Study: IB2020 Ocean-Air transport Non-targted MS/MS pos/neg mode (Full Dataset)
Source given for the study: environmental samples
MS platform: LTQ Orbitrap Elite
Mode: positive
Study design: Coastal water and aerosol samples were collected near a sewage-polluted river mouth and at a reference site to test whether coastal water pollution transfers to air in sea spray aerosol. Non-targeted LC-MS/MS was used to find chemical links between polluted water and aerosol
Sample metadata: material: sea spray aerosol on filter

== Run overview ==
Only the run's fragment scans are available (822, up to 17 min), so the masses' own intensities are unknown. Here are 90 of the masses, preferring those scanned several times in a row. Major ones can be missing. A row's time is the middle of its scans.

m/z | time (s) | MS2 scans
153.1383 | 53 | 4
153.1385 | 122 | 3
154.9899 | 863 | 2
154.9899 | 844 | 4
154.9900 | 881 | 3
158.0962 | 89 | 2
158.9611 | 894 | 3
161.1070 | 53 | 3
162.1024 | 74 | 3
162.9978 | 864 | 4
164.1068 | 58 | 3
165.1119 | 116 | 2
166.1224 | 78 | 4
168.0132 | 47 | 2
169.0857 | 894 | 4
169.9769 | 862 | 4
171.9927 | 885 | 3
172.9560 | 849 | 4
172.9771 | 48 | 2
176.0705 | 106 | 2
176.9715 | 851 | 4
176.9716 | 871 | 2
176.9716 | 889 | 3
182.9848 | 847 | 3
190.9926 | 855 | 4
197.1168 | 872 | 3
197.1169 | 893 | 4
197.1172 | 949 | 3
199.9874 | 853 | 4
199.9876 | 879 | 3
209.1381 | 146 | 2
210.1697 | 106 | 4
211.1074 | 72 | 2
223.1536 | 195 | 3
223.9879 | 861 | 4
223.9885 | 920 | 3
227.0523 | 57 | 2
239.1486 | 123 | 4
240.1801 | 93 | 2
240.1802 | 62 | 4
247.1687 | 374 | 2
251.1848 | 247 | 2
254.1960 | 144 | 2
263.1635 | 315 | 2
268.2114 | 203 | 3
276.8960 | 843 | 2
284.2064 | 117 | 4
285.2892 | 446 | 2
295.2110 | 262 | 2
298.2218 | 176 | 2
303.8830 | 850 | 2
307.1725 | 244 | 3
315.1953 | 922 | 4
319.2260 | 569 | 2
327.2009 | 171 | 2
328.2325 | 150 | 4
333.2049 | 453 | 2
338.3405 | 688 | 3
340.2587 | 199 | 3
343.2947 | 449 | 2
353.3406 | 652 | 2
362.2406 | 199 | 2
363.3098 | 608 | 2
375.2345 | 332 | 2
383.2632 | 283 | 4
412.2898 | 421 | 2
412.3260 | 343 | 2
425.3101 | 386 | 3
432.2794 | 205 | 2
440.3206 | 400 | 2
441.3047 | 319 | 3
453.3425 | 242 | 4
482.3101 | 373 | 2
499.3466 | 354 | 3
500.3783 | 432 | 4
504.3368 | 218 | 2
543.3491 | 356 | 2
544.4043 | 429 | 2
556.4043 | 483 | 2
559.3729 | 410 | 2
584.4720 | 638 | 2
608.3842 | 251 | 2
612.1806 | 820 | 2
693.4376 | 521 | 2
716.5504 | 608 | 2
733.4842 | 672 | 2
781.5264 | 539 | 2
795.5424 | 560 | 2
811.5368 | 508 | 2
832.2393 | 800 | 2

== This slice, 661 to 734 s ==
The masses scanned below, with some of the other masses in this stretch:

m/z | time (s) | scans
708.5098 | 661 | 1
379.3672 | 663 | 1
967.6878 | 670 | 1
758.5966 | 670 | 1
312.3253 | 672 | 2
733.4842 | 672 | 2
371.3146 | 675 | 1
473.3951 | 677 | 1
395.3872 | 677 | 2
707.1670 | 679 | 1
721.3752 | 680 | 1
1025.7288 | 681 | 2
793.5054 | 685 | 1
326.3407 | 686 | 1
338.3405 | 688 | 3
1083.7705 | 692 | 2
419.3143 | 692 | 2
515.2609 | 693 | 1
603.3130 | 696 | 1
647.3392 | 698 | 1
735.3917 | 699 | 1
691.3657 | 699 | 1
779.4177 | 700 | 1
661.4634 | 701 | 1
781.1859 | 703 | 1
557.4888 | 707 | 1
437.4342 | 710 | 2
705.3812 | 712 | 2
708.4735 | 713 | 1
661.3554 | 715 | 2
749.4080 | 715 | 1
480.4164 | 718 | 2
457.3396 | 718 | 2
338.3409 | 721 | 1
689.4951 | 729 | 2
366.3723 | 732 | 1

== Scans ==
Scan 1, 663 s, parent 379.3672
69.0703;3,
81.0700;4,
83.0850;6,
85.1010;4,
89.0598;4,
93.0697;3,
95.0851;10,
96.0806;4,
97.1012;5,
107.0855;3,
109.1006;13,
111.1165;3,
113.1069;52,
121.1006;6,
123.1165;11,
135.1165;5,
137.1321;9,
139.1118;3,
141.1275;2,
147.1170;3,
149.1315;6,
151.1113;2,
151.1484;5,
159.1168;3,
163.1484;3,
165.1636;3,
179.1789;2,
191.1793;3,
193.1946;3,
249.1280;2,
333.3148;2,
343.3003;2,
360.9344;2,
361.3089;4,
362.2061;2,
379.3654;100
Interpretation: Tentative formulas, best first: C24H47N2O+ 0.64. If right, neutral C24H46N2O, [M+H]+. Assuming C24H47N2O+: assigned product ions: 193.1946 C14H25+, 191.1793 C14H23+, 179.1789 C13H23+, 165.1636 C12H21+, 163.1484 C12H19+, 159.1168 C12H15+, 151.1484 C11H19+, 151.1113 C10H15O+, 149.1315 C11H17+, 147.1170 C11H15+, 141.1275 C9H17O+, 139.1118 C9H15O+, 137.1321 C10H17+, 135.1165 C10H15+, 123.1165 C9H15+, 121.1006 C9H13+, 113.1069 C6H13N2+, 111.1165 C8H15+, 109.1006 C8H13+, 107.0855 C8H11+, 97.1012 C7H13+, 96.0806 C6H10N+, 95.0851 C7H11+, 93.0697 C7H9+, 85.1010 C6H13+, 83.0850 C6H11+, 81.0700 C6H9+, 69.0703 C5H9+.

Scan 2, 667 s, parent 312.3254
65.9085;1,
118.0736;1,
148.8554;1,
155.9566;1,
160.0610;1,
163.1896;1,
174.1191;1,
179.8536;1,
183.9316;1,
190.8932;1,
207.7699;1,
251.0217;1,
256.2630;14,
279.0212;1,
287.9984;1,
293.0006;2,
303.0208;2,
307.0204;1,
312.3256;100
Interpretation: Ion formula probably C20H42NO+.
Peak formulas, by exact mass:
  312.3256 C20H42NO+ precursor
  256.2630 C16H34NO+ (C4H8 lost)

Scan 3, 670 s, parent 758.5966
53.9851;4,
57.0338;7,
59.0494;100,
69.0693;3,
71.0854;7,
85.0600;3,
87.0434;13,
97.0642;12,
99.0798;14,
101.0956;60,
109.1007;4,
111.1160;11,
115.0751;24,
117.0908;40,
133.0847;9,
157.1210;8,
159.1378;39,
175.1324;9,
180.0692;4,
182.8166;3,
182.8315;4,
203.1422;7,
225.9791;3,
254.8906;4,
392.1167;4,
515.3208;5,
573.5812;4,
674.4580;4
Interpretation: Ion formula probably C39H84NO12+. This scan alone may not settle the call.
Peak formulas, by exact mass:
  203.1422 C14H19O+
  175.1324 C9H19O3+
  159.1378 C9H19O2+
  157.1210 C9H17O2+
  133.0847 C6H13O3+
  117.0908 C6H13O2+
  115.0751 C6H11O2+
  111.1160 C8H15+
  109.1007 C8H13+
  101.0956 C6H13O+
  99.0798 C6H11O+
  97.0642 C6H9O+
  87.0434 C4H7O2+
  71.0854 C5H11+
  59.0494 C3H7O+
  57.0338 C3H5O+

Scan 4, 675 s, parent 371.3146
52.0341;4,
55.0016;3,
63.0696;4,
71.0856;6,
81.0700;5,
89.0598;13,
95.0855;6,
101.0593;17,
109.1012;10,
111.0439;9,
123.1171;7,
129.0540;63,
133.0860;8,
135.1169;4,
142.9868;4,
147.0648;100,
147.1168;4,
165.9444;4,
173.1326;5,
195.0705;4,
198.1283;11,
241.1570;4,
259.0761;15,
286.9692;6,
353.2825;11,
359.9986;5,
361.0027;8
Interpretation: Composition C22H43O4+; not identified further.
Peak formulas, by exact mass:
  173.1326 C13H17+
  147.1168 C11H15+
  147.0648 C6H11O4+
  129.0540 C6H9O3+
  123.1171 C9H15+
  111.0439 C6H7O2+
  109.1012 C8H13+
  101.0593 C5H9O2+
  95.0855 C7H11+
  81.0700 C6H9+
  71.0856 C5H11+

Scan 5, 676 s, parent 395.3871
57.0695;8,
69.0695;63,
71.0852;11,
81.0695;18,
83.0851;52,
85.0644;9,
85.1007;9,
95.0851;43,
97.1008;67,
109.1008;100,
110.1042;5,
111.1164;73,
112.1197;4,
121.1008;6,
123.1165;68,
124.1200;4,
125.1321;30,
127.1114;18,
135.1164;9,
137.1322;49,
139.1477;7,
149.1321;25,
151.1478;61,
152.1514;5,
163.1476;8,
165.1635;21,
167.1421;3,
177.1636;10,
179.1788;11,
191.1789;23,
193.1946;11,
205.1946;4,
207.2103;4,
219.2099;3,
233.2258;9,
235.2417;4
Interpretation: C26H51O2+; most likely C26H50O2 as [M+H]+. No structure assigned.
Peak formulas, by exact mass:
  193.1946 C14H25+
  191.1789 C14H23+
  179.1788 C13H23+
  177.1636 C13H21+
  165.1635 C12H21+
  163.1476 C12H19+
  151.1478 C11H19+
  149.1321 C11H17+
  139.1477 C10H19+
  137.1322 C10H17+
  135.1164 C10H15+
  127.1114 C8H15O+
  125.1321 C9H17+
  123.1165 C9H15+
  121.1008 C9H13+
  111.1164 C8H15+
  109.1008 C8H13+
  97.1008 C7H13+
  95.0851 C7H11+
  85.1007 C6H13+
  85.0644 C5H9O+
  83.0851 C6H11+
  81.0695 C6H9+
  71.0852 C5H11+
  69.0695 C5H9+
  57.0695 C4H9+

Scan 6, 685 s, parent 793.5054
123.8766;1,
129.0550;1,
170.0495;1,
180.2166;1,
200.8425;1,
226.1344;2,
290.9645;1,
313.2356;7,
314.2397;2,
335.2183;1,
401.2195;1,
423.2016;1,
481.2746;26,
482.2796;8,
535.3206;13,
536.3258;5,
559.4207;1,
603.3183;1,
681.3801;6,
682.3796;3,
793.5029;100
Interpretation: Ion formula probably C42H74NaO12+.
Candidates for C42H74O12 [M+Na]+, with the chance of each:
  CCCCC(CC)COC(=O)CCCCC(=O)OCC(C)COC(=O)CCCCC(=O)OCC(C)COC(=O)CCCCC(=O)OCC(CC)CCCC (in silico), p=0.11
  something else, p=0.89
Peak formulas, by exact mass:
  793.5029 C42H74NaO12+ precursor
  681.3801 C34H58NaO12+
  481.2746 C24H42NaO8+
  335.2183 C18H32NaO4+
  313.2356 C18H33O4+

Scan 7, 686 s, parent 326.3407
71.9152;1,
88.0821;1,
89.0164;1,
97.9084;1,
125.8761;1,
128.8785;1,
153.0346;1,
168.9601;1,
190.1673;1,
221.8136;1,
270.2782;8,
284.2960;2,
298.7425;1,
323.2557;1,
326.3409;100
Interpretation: Ion formula probably C21H44NO+. This scan alone may not settle the call.
Peak formulas, by exact mass:
  326.3409 C21H44NO+ precursor
  270.2782 C17H36NO+ (C4H8 lost)

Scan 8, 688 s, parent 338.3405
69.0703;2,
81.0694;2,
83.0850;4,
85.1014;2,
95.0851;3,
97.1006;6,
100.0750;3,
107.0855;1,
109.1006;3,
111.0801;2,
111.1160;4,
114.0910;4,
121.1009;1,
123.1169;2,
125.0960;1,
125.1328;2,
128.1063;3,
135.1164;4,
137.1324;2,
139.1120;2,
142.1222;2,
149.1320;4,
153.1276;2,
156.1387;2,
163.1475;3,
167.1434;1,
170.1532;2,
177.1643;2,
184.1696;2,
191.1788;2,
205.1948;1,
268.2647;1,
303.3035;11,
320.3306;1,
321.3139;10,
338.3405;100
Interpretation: [M+H]+ of FA 22:1 amide, C22H43NO; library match, given at the level the spectrum supports.
Peak formulas, by exact mass:
  338.3405 C22H44NO+ precursor
  321.3139 C22H41O+ (NH3 lost)
  303.3035 C22H39+ (H2O + NH3 lost)
  184.1696 C11H22NO+
  170.1532 C10H20NO+
  163.1475 C12H19+
  156.1387 C9H18NO+
  153.1276 C10H17O+
  149.1320 C11H17+
  142.1222 C8H16NO+
  139.1120 C9H15O+
  137.1324 C10H17+
  135.1164 C10H15+
  128.1063 C7H14NO+
  125.1328 C9H17+
  125.0960 C8H13O+
  123.1169 C9H15+
  121.1009 C9H13+
  114.0910 C6H12NO+
  111.1160 C8H15+
  111.0801 C7H11O+
  109.1006 C8H13+
  107.0855 C8H11+
  100.0750 C5H10NO+
  97.1006 C7H13+
  95.0851 C7H11+
  85.1014 C6H13+
  83.0850 C6H11+
  81.0694 C6H9+

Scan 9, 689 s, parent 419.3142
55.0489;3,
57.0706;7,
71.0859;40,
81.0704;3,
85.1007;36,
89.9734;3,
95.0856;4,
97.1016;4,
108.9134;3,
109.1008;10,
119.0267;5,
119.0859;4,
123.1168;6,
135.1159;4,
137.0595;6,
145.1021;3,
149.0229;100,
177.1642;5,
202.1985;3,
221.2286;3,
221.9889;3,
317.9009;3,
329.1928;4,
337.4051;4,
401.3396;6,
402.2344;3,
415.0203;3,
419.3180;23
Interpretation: Fragments with one fitting formula: 137.0595 C8H9O2+, 123.1168 C9H15+, 109.1008 C8H13+, 85.1007 C6H13+.

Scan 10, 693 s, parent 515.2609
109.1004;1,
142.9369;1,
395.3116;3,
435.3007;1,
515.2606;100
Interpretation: Ion formula probably C27H40NaO8+. This ion alone may not settle the call.

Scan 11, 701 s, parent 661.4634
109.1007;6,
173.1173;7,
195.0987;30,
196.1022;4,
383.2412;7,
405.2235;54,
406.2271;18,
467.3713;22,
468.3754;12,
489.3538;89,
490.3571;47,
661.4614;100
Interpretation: Ion formula probably C37H66NaO8+.
Peak formulas, by exact mass:
  661.4614 C37H66NaO8+ precursor
  489.3538 C28H50NaO5+
  467.3713 C28H51O5+
  405.2235 C21H34NaO6+
  383.2412 C21H35O6+
  195.0987 C9H16NaO3+
  173.1173 C9H17O3+
  109.1007 C8H13+

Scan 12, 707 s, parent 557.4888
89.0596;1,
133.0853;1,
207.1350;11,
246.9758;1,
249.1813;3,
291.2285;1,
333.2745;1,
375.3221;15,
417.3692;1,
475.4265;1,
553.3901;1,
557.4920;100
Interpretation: Tentative formulas, best first: C35H66NaO3+ 0.11. Fragments with one fitting formula: 133.0853 C6H13O3+, 89.0596 C4H9O2+.

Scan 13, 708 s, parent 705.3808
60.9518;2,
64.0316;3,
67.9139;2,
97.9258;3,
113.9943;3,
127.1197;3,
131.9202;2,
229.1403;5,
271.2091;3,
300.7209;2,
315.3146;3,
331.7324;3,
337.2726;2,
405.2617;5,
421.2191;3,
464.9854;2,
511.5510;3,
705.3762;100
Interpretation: Ion formula probably C36H58NaO12+.

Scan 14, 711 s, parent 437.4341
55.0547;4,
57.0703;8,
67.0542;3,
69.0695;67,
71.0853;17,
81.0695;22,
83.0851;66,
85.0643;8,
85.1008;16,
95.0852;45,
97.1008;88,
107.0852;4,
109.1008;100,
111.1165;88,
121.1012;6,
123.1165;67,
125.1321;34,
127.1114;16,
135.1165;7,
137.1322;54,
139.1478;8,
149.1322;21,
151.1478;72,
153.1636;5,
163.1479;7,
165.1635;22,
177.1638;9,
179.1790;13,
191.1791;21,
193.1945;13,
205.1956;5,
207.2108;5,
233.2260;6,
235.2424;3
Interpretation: Composition C29H57O2+; not identified further.
Peak formulas, by exact mass:
  233.2260 C17H29+
  207.2108 C15H27+
  193.1945 C14H25+
  191.1791 C14H23+
  179.1790 C13H23+
  177.1638 C13H21+
  165.1635 C12H21+
  163.1479 C12H19+
  153.1636 C11H21+
  151.1478 C11H19+
  149.1322 C11H17+
  139.1478 C10H19+
  137.1322 C10H17+
  135.1165 C10H15+
  127.1114 C8H15O+
  125.1321 C9H17+
  123.1165 C9H15+
  121.1012 C9H13+
  111.1165 C8H15+
  109.1008 C8H13+
  97.1008 C7H13+
  95.0852 C7H11+
  85.1008 C6H13+
  85.0643 C5H9O+
  83.0851 C6H11+
  81.0695 C6H9+
  71.0853 C5H11+
  69.0695 C5H9+
  57.0703 C4H9+
  55.0547 C4H7+

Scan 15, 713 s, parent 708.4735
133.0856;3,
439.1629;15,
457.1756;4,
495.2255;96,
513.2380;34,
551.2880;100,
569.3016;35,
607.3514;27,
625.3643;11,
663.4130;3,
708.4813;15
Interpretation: Ion formula probably C38H68NaO10+. The selected precursor is its M+1 isotope peak.

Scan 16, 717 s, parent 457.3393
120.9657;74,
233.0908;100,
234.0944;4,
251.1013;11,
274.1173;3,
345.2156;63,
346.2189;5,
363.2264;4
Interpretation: Putatively Tris(2-ethylhexyl)phosphate (C24H51O4P, [M+Na]+): CCCCC(CC)COP(=O)(OCC(CC)CCCC)OCC(CC)CCCC.
Peak formulas, by exact mass:
  345.2156 C16H35NaO4P+
  233.0908 C8H19NaO4P+

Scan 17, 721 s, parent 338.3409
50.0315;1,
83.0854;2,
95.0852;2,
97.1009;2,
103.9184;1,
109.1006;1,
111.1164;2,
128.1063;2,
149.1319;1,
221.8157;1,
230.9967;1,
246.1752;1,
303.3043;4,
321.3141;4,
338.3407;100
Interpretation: A weak lead: FA 22:1 amide, C22H43NO, [M+H]+.
Peak formulas, by exact mass:
  338.3407 C22H44NO+ precursor
  321.3141 C22H41O+ (NH3 lost)
  303.3043 C22H39+ (H2O + NH3 lost)
  149.1319 C11H17+
  128.1063 C7H14NO+
  111.1164 C8H15+
  109.1006 C8H13+
  97.1009 C7H13+
  95.0852 C7H11+
  83.0854 C6H11+

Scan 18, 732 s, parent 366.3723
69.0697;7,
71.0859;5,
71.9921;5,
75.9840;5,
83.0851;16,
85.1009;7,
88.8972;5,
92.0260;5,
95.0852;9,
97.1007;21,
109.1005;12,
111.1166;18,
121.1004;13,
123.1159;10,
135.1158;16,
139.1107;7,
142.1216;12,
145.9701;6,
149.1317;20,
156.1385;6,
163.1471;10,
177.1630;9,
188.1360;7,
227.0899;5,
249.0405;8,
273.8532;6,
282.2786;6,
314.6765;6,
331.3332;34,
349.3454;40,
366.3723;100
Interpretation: A weak lead: FA 24:1 amide, C24H47NO, [M+H]+.
Peak formulas, by exact mass:
  366.3723 C24H48NO+ precursor
  349.3454 C24H45O+ (NH3 lost)
  282.2786 C18H36NO+ (C6H12 lost)
  177.1630 C13H21+
  163.1471 C12H19+
  156.1385 C9H18NO+
  149.1317 C11H17+
  142.1216 C8H16NO+
  139.1107 C9H15O+
  135.1158 C10H15+
  123.1159 C9H15+
  121.1004 C9H13+
  111.1166 C8H15+
  109.1005 C8H13+
  97.1007 C7H13+
  95.0852 C7H11+
  85.1009 C6H13+
  83.0851 C6H11+
  71.0859 C5H11+
  69.0697 C5H9+

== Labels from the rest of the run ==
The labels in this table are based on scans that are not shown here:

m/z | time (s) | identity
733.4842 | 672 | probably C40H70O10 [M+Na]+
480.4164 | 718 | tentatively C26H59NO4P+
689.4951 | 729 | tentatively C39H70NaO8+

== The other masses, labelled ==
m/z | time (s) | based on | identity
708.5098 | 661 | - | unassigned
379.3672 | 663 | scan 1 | unassigned
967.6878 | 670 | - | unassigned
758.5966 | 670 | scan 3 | tentatively C39H84NO12+
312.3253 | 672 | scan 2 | tentatively C20H42NO+
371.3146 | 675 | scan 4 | C22H43O4+
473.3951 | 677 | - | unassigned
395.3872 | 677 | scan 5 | probably C26H50O2 [M+H]+
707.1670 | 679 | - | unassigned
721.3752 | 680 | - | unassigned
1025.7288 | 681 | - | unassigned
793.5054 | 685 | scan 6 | tentatively C42H74NaO12+
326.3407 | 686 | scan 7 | tentatively C21H44NO+
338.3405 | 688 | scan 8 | putatively FA 22:1 amide, C22H43NO [M+H]+, usually a lab contaminant
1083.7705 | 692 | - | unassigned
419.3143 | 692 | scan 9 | unassigned
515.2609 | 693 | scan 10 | tentatively C27H40NaO8+
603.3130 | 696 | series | probably a PEG-type polymer or detergent, one of a series 44.026 Da apart in neutral mass
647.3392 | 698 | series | probably a PEG-type polymer or detergent, one of a series 44.026 Da apart in neutral mass
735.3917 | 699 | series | probably a PEG-type polymer or detergent, one of a series 44.026 Da apart in neutral mass
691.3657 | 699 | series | probably a PEG-type polymer or detergent, one of a series 44.026 Da apart in neutral mass
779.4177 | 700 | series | probably a PEG-type polymer or detergent, one of a series 44.026 Da apart in neutral mass
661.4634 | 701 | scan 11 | tentatively C37H66NaO8+
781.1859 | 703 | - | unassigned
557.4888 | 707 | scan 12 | unassigned
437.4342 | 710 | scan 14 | C29H57O2+
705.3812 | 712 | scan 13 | tentatively C36H58NaO12+
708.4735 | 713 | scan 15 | perhaps an isotope peak of C38H68NaO10+
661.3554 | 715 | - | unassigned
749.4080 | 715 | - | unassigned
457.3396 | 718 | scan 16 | putatively Tris(2-ethylhexyl)phosphate, C24H51O4P [M+Na]+, usually a lab contaminant
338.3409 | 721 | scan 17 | tentatively FA 22:1 amide, C22H43NO [M+H]+, usually a lab contaminant
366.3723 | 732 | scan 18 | tentatively FA 24:1 amide, C24H47NO [M+H]+, usually a lab contaminant